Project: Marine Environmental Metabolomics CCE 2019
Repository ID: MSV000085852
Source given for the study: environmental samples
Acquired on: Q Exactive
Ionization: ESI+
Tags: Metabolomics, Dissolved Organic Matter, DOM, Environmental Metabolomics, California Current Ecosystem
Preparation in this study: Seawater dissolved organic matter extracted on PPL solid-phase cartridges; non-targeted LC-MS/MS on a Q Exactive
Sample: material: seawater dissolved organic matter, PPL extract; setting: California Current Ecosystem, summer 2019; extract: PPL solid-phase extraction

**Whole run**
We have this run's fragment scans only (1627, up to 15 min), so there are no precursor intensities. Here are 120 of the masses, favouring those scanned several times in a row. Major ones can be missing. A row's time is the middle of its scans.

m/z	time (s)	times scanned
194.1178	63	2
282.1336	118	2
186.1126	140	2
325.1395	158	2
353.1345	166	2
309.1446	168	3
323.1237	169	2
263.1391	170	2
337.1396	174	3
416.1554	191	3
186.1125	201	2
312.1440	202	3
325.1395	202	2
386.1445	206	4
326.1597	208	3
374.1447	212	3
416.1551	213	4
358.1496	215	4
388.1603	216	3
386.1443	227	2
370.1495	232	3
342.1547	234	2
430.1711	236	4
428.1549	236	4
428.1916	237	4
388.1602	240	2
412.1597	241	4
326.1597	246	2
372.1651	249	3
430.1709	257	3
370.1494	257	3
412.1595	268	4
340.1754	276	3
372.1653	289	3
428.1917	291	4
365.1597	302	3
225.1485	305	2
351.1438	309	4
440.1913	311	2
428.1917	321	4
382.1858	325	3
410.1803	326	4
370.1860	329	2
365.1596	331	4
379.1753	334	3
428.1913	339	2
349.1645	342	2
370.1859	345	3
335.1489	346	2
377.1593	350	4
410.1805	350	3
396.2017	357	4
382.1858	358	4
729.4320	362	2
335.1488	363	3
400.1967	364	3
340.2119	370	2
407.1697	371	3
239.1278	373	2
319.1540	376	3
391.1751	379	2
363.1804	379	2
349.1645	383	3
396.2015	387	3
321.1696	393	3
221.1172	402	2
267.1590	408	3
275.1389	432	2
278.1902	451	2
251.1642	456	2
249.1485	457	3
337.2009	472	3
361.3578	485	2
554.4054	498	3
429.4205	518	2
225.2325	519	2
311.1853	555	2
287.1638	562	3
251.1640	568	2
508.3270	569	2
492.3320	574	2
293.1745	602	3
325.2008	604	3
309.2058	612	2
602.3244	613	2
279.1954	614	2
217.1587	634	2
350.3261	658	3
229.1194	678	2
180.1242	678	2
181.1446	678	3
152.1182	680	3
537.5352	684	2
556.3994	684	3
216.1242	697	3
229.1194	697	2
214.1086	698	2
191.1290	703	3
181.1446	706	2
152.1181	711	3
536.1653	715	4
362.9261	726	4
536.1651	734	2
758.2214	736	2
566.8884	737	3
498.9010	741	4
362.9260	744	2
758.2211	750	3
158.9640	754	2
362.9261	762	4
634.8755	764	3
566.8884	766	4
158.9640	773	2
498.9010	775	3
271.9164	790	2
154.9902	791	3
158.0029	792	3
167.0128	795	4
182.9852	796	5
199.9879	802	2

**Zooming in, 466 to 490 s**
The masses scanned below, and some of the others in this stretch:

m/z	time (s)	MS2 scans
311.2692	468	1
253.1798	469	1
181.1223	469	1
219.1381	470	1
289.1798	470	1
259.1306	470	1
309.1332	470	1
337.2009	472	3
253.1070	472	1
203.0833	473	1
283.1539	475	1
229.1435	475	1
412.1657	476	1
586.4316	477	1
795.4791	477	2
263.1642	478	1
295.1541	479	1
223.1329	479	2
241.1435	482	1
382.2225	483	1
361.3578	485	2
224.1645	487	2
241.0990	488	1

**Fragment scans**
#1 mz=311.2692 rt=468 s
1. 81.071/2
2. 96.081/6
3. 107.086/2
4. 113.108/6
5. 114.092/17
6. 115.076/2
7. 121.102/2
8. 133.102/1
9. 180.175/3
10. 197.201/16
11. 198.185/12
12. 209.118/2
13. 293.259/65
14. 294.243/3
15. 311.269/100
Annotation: Ion formula C18H35N2O2+; adduct and structure open.
Ranked candidates for C18H34N2O2 [M+H]+:
  1,8-diazacycloicosane-2,9-dione, O=C1CCCCCCCCCCCNC(=O)CCCCCN1, p=43%
  not listed, p=57%
Fragment ions:
  311.269 C18H35N2O2+ precursor
  294.243 C18H32NO2+ (NH3 lost)
  293.259 C18H33N2O+ (H2O lost)
  198.185 C12H24NO+ (C6H11NO lost)
  197.201 C12H25N2+ (C6H10O2 lost)
  180.175 C12H22N+ (C6H13NO2 lost)
  114.092 C6H12NO+ (C12H23NO lost)
  113.108 C6H13N2+ (C12H22O2 lost)
  96.081 C6H10N+

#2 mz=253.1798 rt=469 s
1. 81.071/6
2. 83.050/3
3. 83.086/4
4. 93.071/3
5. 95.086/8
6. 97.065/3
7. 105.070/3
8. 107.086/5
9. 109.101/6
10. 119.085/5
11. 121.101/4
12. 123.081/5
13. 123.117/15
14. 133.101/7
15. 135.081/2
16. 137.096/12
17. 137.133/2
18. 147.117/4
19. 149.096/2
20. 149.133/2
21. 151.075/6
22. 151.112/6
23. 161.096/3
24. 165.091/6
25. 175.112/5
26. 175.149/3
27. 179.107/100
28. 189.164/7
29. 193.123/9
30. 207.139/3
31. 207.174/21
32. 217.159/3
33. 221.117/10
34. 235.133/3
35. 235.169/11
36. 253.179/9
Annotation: Ion formula C15H25O3+; adduct and structure open.
Fragment ions:
  253.179 C15H25O3+ precursor
  235.169 C15H23O2+ (H2O lost)
  207.174 C14H23O+ (CH2O2 lost)
  193.123 C12H17O2+ (C3H8O lost)
  189.164 C14H21+ (CH2O2 + H2O lost)
  179.107 C11H15O2+ (C4H10O lost)
  175.112 C12H15O+
  165.091 C10H13O2+ (C5H12O lost)
  151.112 C10H15O+ (C5H10O2 lost)
  151.075 C9H11O2+ (C6H14O lost)
  147.117 C11H15+ (C4H10O3 lost)
  137.096 C9H13O+ (C6H12O2 lost)
  133.101 C10H13+ (C5H12O3 lost)
  123.117 C9H15+ (C6H10O3 lost)
  123.081 C8H11O+ (C7H14O2 lost)
  121.101 C9H13+ (C6H12O3 lost)
  119.085 C9H11+ (C6H14O3 lost)
  109.101 C8H13+ (C7H12O3 lost)
  107.086 C8H11+ (C7H14O3 lost)
  95.086 C7H11+ (C8H14O3 lost)
  81.071 C6H9+ (C9H16O3 lost)

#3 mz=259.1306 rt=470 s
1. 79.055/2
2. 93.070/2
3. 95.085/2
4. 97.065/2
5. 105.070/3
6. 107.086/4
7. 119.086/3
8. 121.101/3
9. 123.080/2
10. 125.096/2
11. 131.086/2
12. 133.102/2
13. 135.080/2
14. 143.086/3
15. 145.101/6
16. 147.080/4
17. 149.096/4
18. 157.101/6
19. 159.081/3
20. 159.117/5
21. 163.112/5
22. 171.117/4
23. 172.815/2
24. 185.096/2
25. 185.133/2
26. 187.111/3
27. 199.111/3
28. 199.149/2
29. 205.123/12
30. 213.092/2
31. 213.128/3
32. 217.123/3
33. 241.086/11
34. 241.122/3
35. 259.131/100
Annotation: C14H20NaO3+; most likely C14H20O3 as [M+Na]+. No structure assigned.
Fragment ions:
  259.131 C14H20NaO3+ precursor
  217.123 C14H17O2+
  205.123 C13H17O2+ (CH3NaO lost)
  187.111 C13H15O+
  185.133 C14H17+
  185.096 C13H13O+
  171.117 C13H15+
  163.112 C11H15O+ (C3H5NaO2 lost)
  159.117 C12H15+ (C2H5NaO3 lost)
  159.081 C11H11O+
  157.101 C12H13+
  149.096 C10H13O+ (C4H7NaO2 lost)
  147.080 C10H11O+ (C4H9NaO2 lost)
  145.101 C11H13+ (C3H7NaO3 lost)
  143.086 C11H11+
  135.080 C9H11O+ (C5H9NaO2 lost)
  133.102 C10H13+ (C4H7NaO3 lost)
  131.086 C10H11+ (C4H9NaO3 lost)
  125.096 C8H13O+ (C6H7NaO2 lost)
  123.080 C8H11O+ (C6H9NaO2 lost)
  121.101 C9H13+ (C5H7NaO3 lost)
  119.086 C9H11+ (C5H9NaO3 lost)
  107.086 C8H11+ (C6H9NaO3 lost)
  105.070 C8H9+ (C6H11NaO3 lost)
  97.065 C6H9O+ (C8H11NaO2 lost)
  95.085 C7H11+ (C7H9NaO3 lost)
  93.070 C7H9+ (C7H11NaO3 lost)
  79.055 C6H7+ (C8H13NaO3 lost)

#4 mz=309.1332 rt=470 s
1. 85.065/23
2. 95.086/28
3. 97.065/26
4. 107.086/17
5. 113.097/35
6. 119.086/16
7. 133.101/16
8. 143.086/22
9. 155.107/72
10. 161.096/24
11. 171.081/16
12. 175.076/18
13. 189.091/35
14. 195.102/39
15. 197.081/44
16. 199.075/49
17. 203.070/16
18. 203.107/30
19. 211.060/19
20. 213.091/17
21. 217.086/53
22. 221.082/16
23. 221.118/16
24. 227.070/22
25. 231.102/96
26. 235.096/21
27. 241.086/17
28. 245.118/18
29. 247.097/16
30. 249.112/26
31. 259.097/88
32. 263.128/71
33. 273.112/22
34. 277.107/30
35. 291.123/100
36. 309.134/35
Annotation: C16H21O6+; most likely C16H20O6 as [M+H]+. No structure assigned.
Ranked candidates for C16H20O6 [M+H]+:
  COC1=C(OC)C(=O)C(CC=C(C)CCC(=O)O)=C(C)C1=O, p=10%
  COC1=C(OC)C(=O)C(CCC2(C)CCC(=O)O2)=C(C)C1=O, p=7%
  COCC12C(=O)C(OC)=CC(=O)C1CC=C(C)C2CC(=O)O, p=5%
  not listed, p=78%
Fragment ions:
  309.134 C16H21O6+ precursor
  291.123 C16H19O5+ (H2O lost)
  273.112 C16H17O4+ (2 H2O lost)
  263.128 C15H19O4+ (CH2O2 lost)
  259.097 C15H15O4+
  249.112 C14H17O4+ (C2H4O2 lost)
  247.097 C14H15O4+ (C2H6O2 lost)
  245.118 C15H17O3+ (CH2O2 + H2O lost)
  241.086 C15H13O3+
  235.096 C13H15O4+ (C3H6O2 lost)
  231.102 C14H15O3+ (C2H6O3 lost)
  227.070 C14H11O3+
  221.118 C13H17O3+ (C3H4O3 lost)
  221.082 C12H13O4+ (C4H8O2 lost)
  217.086 C13H13O3+ (C3H8O3 lost)
  213.091 C14H13O2+
  211.060 C10H11O5+ (C6H10O lost)
  203.107 C13H15O2+ (C3H6O4 lost)
  203.070 C12H11O3+ (C4H10O3 lost)
  199.075 C13H11O2+
  197.081 C10H13O4+ (C6H8O2 lost)
  195.102 C11H15O3+ (C5H6O3 lost)
  189.091 C12H13O2+ (C4H8O4 lost)
  175.076 C11H11O2+ (C5H10O4 lost)
  171.081 C12H11O+ (C4H10O5 lost)
  161.096 C11H13O+ (C5H8O5 lost)
  155.107 C9H15O2+ (C7H6O4 lost)
  143.086 C11H11+ (C5H10O6 lost)
  133.101 C10H13+ (C6H8O6 lost)
  119.086 C9H11+ (C7H10O6 lost)
  113.097 C7H13O+ (C9H8O5 lost)
  107.086 C8H11+
  97.065 C6H9O+
  95.086 C7H11+
  85.065 C5H9O+

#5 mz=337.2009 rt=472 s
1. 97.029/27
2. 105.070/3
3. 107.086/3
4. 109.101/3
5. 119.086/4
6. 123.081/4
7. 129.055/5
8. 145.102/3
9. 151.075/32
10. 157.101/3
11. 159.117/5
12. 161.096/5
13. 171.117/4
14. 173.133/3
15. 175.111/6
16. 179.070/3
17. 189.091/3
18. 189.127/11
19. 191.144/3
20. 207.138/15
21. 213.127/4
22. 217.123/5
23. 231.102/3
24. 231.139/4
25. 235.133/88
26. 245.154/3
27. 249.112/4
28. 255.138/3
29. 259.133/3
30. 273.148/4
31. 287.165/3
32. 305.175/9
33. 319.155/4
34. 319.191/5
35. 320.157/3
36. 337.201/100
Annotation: Ion formula C19H29O5+; adduct and structure open.
Fragment ions:
  337.201 C19H29O5+ precursor
  319.191 C19H27O4+ (H2O lost)
  305.175 C18H25O4+ (CH4O lost)
  249.112 C14H17O4+ (C5H12O lost)
  235.133 C14H19O3+ (C5H10O2 lost)
  231.139 C15H19O2+ (C4H10O3 lost)
  217.123 C14H17O2+ (C5H12O3 lost)
  207.138 C13H19O2+ (C6H10O3 lost)
  175.111 C12H15O+ (C7H14O4 lost)
  171.117 C13H15+ (C6H14O5 lost)
  161.096 C11H13O+ (C8H16O4 lost)
  159.117 C12H15+ (C7H14O5 lost)
  151.075 C9H11O2+ (C10H18O3 lost)
  129.055 C6H9O3+
  123.081 C8H11O+
  119.086 C9H11+
  97.029 C5H5O2+

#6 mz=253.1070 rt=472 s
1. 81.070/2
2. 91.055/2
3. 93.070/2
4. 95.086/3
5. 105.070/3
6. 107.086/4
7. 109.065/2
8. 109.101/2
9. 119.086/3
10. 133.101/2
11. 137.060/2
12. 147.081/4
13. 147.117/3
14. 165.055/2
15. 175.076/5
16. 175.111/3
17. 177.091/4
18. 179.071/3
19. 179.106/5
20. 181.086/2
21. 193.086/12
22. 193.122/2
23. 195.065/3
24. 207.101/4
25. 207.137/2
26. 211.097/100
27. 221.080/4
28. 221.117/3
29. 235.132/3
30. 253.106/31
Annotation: Ion formula C13H17O5+; adduct and structure open.
Fragment ions:
  253.106 C13H17O5+ precursor
  211.097 C11H15O4+ (C2H2O lost)
  193.086 C11H13O3+ (C2H4O2 lost)
  177.091 C11H13O2+ (C2H4O3 lost)
  175.076 C11H11O2+ (C2H6O3 lost)
  147.081 C10H11O+ (C3H6O4 lost)

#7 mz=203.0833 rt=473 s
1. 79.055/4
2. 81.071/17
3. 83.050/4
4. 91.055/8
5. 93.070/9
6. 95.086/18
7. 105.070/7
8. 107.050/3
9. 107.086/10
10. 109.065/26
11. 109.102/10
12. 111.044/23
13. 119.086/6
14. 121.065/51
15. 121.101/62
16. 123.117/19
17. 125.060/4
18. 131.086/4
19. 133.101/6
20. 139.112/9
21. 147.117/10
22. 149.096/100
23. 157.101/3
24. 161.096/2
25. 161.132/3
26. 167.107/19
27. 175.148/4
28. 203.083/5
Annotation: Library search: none. Ranked ion formulas (unconfirmed): C10H16ClO2+ 0.26. Neutral losses: HCl to 167.107, HPO3 to 123.117. Low-mass fragments fit 139.112 C9H15O+, 123.117 C9H15+, 121.101 C9H13+, 121.065 C8H9O+, 119.086 C9H11+, 111.044 C6H7O2+, 109.102 C8H13+, 109.065 C7H9O+, 107.086 C8H11+, 105.070 C8H9+, 95.086 C7H11+, 93.070 C7H9+, 91.055 C7H7+, 81.071 C6H9+.

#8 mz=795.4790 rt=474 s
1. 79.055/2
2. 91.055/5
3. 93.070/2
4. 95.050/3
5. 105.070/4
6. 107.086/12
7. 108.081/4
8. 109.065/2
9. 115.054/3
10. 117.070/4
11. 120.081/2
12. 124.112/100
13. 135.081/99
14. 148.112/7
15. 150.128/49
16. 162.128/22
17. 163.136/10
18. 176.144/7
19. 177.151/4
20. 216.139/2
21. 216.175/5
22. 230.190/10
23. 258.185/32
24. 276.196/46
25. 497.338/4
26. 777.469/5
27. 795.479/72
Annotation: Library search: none. Formula: undetermined. Low-mass fragments fit 162.128 C11H16N+, 150.128 C10H16N+, 148.112 C10H14N+, 135.081 C9H11O+, 124.112 C8H14N+, 107.086 C8H11+, 91.055 C7H7+.

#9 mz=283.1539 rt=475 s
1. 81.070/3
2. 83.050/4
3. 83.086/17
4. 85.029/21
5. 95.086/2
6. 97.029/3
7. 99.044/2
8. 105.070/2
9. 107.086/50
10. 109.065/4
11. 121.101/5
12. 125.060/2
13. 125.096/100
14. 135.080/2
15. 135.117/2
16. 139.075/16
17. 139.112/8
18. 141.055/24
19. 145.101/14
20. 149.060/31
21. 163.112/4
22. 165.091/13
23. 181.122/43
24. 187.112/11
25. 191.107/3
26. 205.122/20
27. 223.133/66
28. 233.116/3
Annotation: C15H23O5+; most likely C15H22O5 as [M+H]+. No structure assigned.
Fragment ions:
  223.133 C13H19O3+ (C2H4O2 lost)
  205.122 C13H17O2+ (C2H6O3 lost)
  187.112 C13H15O+
  181.122 C11H17O2+ (C4H6O3 lost)
  165.091 C10H13O2+ (C5H10O3 lost)
  163.112 C11H15O+ (C4H8O4 lost)
  149.060 C9H9O2+ (C6H14O3 lost)
  145.101 C11H13+ (C4H10O5 lost)
  141.055 C7H9O3+ (C8H14O2 lost)
  139.112 C9H15O+ (C6H8O4 lost)
  139.075 C8H11O2+ (C7H12O3 lost)
  125.096 C8H13O+ (C7H10O4 lost)
  121.101 C9H13+ (C6H10O5 lost)
  109.065 C7H9O+ (C8H14O4 lost)
  107.086 C8H11+ (C7H12O5 lost)
  85.029 C4H5O2+ (C11H18O3 lost)
  83.086 C6H11+

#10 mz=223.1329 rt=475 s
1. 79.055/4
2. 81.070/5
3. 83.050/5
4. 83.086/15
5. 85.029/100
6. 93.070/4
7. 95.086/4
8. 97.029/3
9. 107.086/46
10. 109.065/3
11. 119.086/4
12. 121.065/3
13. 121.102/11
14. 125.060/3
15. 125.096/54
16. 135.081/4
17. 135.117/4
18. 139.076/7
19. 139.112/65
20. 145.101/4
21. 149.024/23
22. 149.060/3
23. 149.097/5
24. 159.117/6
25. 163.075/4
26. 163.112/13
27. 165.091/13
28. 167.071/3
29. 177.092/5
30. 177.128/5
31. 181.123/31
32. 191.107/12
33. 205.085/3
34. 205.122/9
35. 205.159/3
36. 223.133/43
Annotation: Ion formula C13H19O3+; adduct and structure open.
Fragment ions:
  223.133 C13H19O3+ precursor
  191.107 C12H15O2+ (CH4O lost)
  181.123 C11H17O2+ (C2H2O lost)
  177.128 C12H17O+ (CH2O2 lost)
  177.092 C11H13O2+ (C2H6O lost)
  165.091 C10H13O2+ (C3H6O lost)
  163.112 C11H15O+ (C2H4O2 lost)
  163.075 C10H11O2+ (C3H8O lost)
  159.117 C12H15+ (CH2O2 + H2O lost)
  149.097 C10H13O+ (C3H6O2 lost)
  145.101 C11H13+ (C2H6O3 lost)
  139.112 C9H15O+ (C4H4O2 lost)
  139.076 C8H11O2+ (C5H8O lost)
  135.117 C10H15+ (C3H4O3 lost)
  135.081 C9H11O+ (C4H8O2 lost)
  125.096 C8H13O+ (C5H6O2 lost)
  121.102 C9H13+ (C4H6O3 lost)
  107.086 C8H11+ (C5H8O3 lost)
  85.029 C4H5O2+ (C9H14O lost)
  83.086 C6H11+ (C7H8O3 lost)
  83.050 C5H7O+ (C8H12O2 lost)
  81.070 C6H9+ (C7H10O3 lost)

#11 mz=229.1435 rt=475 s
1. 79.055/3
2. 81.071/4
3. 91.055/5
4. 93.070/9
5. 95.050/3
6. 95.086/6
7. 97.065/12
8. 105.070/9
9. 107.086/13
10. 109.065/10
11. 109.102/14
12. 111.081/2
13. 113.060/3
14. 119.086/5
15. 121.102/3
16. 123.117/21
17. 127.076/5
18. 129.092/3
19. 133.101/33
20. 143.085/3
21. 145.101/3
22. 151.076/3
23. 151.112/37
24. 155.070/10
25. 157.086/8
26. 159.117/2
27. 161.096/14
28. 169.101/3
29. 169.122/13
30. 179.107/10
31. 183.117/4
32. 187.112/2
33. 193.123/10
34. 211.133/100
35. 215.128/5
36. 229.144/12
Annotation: C12H21O4+; most likely C12H20O4 as [M+H]+. No structure assigned.
Fragment ions:
  229.144 C12H21O4+ precursor
  215.128 C11H19O4+ (CH2 lost)
  211.133 C12H19O3+ (H2O lost)
  193.123 C12H17O2+ (2 H2O lost)
  179.107 C11H15O2+
  169.122 C10H17O2+ (C2H4O2 lost)
  161.096 C11H13O+
  157.086 C8H13O3+ (C4H8O lost)
  155.070 C8H11O3+ (C4H10O lost)
  151.112 C10H15O+ (C2H6O3 lost)
  133.101 C10H13+
  127.076 C7H11O2+ (C5H10O2 lost)
  123.117 C9H15+ (C3H6O4 lost)
  119.086 C9H11+
  109.102 C8H13+ (C4H8O4 lost)
  109.065 C7H9O+ (C5H12O3 lost)
  107.086 C8H11+ (C4H10O4 lost)
  105.070 C8H9+
  97.065 C6H9O+ (C6H12O3 lost)
  95.086 C7H11+ (C5H10O4 lost)
  93.070 C7H9+ (C5H12O4 lost)
  91.055 C7H7+

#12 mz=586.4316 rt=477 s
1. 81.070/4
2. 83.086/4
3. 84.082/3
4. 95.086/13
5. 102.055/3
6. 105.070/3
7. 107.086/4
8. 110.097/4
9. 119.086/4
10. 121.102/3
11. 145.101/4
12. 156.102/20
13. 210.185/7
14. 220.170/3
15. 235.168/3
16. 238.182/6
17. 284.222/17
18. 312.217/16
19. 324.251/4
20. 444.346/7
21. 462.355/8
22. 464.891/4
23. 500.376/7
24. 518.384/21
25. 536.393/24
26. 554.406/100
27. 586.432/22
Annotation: C32H60NO8+; most likely C32H59NO8 as [M+H]+. No structure assigned.
Fragment ions:
  586.432 C32H60NO8+ precursor
  554.406 C31H56NO7+ (CH4O lost)
  518.384 C31H52NO5+
  500.376 C31H50NO4+
  312.217 C17H30NO4+
  284.222 C16H30NO3+
  238.182 C14H24NO2+
  210.185 C13H24NO+
  156.102 C8H14NO2+
  119.086 C9H11+
  110.097 C7H12N+
  107.086 C8H11+
  95.086 C7H11+

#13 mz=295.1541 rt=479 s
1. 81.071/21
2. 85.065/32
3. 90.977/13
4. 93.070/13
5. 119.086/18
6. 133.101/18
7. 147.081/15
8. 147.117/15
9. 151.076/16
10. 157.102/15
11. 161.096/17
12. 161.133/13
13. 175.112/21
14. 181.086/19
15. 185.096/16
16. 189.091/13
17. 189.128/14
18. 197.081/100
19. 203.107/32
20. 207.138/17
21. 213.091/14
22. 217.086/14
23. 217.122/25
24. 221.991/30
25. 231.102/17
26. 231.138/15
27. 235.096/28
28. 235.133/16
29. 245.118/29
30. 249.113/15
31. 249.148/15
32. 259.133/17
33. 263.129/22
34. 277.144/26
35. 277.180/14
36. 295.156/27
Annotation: C16H23O5+; most likely C16H22O5 as [M+H]+. No structure assigned.
Ranked candidates for C16H22O5 [M+H]+:
  COC1=C(OC)C(=O)C(CC=C(C)CCCO)=C(C)C1=O, p=21%
  not listed, p=79%
Fragment ions:
  295.156 C16H23O5+ precursor
  277.144 C16H21O4+ (H2O lost)
  263.129 C15H19O4+ (CH4O lost)
  259.133 C16H19O3+ (2 H2O lost)
  249.148 C15H21O3+ (CH2O2 lost)
  249.113 C14H17O4+ (C2H6O lost)
  245.118 C15H17O3+
  235.133 C14H19O3+ (C2H4O2 lost)
  231.138 C15H19O2+ (CH2O2 + H2O lost)
  231.102 C14H15O3+
  217.122 C14H17O2+ (C2H6O3 lost)
  217.086 C13H13O3+
  213.091 C14H13O2+
  207.138 C13H19O2+ (C3H4O3 lost)
  203.107 C13H15O2+ (C3H8O3 lost)
  197.081 C10H13O4+ (C6H10O lost)
  189.128 C13H17O+ (C3H6O4 lost)
  189.091 C12H13O2+ (C4H10O3 lost)
  185.096 C13H13O+
  181.086 C10H13O3+ (C6H10O2 lost)
  175.112 C12H15O+ (C4H8O4 lost)
  161.133 C12H17+ (C4H6O5 lost)
  161.096 C11H13O+ (C5H10O4 lost)
  157.102 C12H13+ (C4H10O5 lost)
  151.076 C9H11O2+ (C7H12O3 lost)
  147.117 C11H15+ (C5H8O5 lost)
  147.081 C10H11O+ (C6H12O4 lost)
  133.101 C10H13+ (C6H10O5 lost)
  119.086 C9H11+ (C7H12O5 lost)
  93.070 C7H9+
  85.065 C5H9O+
  81.071 C6H9+

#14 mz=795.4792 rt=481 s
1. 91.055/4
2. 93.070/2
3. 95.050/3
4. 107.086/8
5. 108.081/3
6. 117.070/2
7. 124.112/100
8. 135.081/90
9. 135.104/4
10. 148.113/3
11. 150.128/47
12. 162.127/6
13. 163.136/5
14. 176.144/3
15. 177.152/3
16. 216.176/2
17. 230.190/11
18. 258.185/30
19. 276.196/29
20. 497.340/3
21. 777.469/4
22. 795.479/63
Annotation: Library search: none. Formula: undetermined. Low-mass fragments fit 150.128 C10H16N+, 135.081 C9H11O+, 124.112 C8H14N+, 107.086 C8H11+.

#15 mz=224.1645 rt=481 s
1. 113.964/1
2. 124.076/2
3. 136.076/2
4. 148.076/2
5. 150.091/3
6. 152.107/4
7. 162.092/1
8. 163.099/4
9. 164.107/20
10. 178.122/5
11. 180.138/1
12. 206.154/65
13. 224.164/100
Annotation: C13H22NO2+; most likely C13H21NO2 as [M+H]+. No structure assigned.
Fragment ions:
  224.164 C13H22NO2+ precursor
  206.154 C13H20NO+ (H2O lost)
  178.122 C11H16NO+ (C2H6O lost)
  164.107 C10H14NO+ (C3H8O lost)
  152.107 C9H14NO+ (C4H8O lost)
  150.091 C9H12NO+ (C4H10O lost)

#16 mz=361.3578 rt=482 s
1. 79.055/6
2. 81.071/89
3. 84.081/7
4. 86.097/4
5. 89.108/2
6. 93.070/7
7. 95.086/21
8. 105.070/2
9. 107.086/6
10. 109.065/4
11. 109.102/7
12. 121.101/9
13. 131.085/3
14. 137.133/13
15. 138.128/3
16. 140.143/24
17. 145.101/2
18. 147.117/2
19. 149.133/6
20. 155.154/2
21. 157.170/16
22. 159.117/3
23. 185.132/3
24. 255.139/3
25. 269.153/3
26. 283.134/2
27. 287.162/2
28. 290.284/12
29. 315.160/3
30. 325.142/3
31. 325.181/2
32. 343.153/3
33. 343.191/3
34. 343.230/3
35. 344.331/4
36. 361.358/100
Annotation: C24H45N2+; most likely C24H44N2 as [M+H]+. No structure assigned.
Ranked candidates for C24H44N2 [M+H]+:
  CC(C)=CCCC(C)=CCCC(C)=CCN(CC=C(C)C)CCCCN (in silico), p=21%
  not listed, p=79%
Fragment ions:
  361.358 C24H45N2+ precursor
  344.331 C24H42N+ (NH3 lost)
  290.284 C20H36N+ (C4H9N lost)
  157.170 C9H21N2+
  149.133 C11H17+
  140.143 C9H18N+
  137.133 C10H17+
  121.101 C9H13+
  109.102 C8H13+
  107.086 C8H11+
  95.086 C7H11+
  93.070 C7H9+
  86.097 C5H12N+
  84.081 C5H10N+
  81.071 C6H9+
  79.055 C6H7+

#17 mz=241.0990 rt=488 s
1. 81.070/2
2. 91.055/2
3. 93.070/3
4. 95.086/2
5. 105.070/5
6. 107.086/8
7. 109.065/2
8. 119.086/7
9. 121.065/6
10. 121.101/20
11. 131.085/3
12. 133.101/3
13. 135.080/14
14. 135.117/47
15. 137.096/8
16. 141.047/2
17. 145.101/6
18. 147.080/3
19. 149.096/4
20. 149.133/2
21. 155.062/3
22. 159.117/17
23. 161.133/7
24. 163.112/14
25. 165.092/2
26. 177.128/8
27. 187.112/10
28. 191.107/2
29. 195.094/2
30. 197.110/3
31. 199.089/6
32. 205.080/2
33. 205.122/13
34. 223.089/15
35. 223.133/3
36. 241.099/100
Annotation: Ion formula C13H18ClO2+; adduct and structure open.
Fragment ions:
  241.099 C13H18ClO2+ precursor
  223.089 C13H16ClO+ (H2O lost)
  205.122 C13H17O2+ (HCl lost)
  199.089 C11H16ClO+ (C2H2O lost)
  197.110 C12H18Cl+ (CO2 lost)
  191.107 C12H15O2+ (CH3Cl lost)
  187.112 C13H15O+
  177.128 C12H17O+ (CHClO lost)
  163.112 C11H15O+ (C2H3ClO lost)
  161.133 C12H17+ (CHClO2 lost)
  159.117 C12H15+ (CH3ClO2 lost)
  155.062 C9H12Cl+ (C4H6O2 lost)
  149.096 C10H13O+ (C3H5ClO lost)
  147.080 C10H11O+ (C3H7ClO lost)
  145.101 C11H13+ (C2H5ClO2 lost)
  141.047 C8H10Cl+ (C5H8O2 lost)
  137.096 C9H13O+ (C4H5ClO lost)
  135.117 C10H15+ (C3H3ClO2 lost)
  135.080 C9H11O+ (C4H7ClO lost)
  133.101 C10H13+ (C3H5ClO2 lost)
  131.085 C10H11+ (C3H7ClO2 lost)
  121.101 C9H13+ (C4H5ClO2 lost)
  121.065 C8H9O+ (C5H9ClO lost)
  119.086 C9H11+ (C4H7ClO2 lost)
  109.065 C7H9O+ (C6H9ClO lost)
  107.086 C8H11+ (C5H7ClO2 lost)
  105.070 C8H9+ (C5H9ClO2 lost)
  93.070 C7H9+ (C6H9ClO2 lost)
  91.055 C7H7+ (C6H11ClO2 lost)
  81.070 C6H9+ (C7H9ClO2 lost)

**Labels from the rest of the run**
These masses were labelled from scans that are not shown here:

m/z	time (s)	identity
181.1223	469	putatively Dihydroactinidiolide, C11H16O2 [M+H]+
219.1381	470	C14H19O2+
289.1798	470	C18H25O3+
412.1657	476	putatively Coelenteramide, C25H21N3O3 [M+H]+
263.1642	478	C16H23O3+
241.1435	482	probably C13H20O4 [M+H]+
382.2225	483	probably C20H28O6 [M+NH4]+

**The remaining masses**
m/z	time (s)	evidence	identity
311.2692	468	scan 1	C18H35N2O2+
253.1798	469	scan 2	C15H25O3+
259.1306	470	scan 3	probably C14H20O3 [M+Na]+
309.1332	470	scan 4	probably C16H20O6 [M+H]+
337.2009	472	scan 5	C19H29O5+
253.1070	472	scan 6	C13H17O5+
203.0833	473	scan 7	unassigned
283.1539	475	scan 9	probably C15H22O5 [M+H]+
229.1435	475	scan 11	probably C12H20O4 [M+H]+
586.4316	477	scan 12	probably C32H59NO8 [M+H]+
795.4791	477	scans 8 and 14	unassigned
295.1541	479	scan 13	probably C16H22O5 [M+H]+
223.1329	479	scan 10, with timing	probably [M+H-H2O]+ of the molecule that gives 241.1435 (C13H20O4)
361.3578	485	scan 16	probably C24H44N2 [M+H]+
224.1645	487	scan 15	probably C13H21NO2 [M+H]+
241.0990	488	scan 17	C13H18ClO2+

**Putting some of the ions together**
- At 482 s, 2 masses probably come from one molecule, C13H20O4: 241.1435 [M+H]+ and 223.1329 [M+H-H2O]+.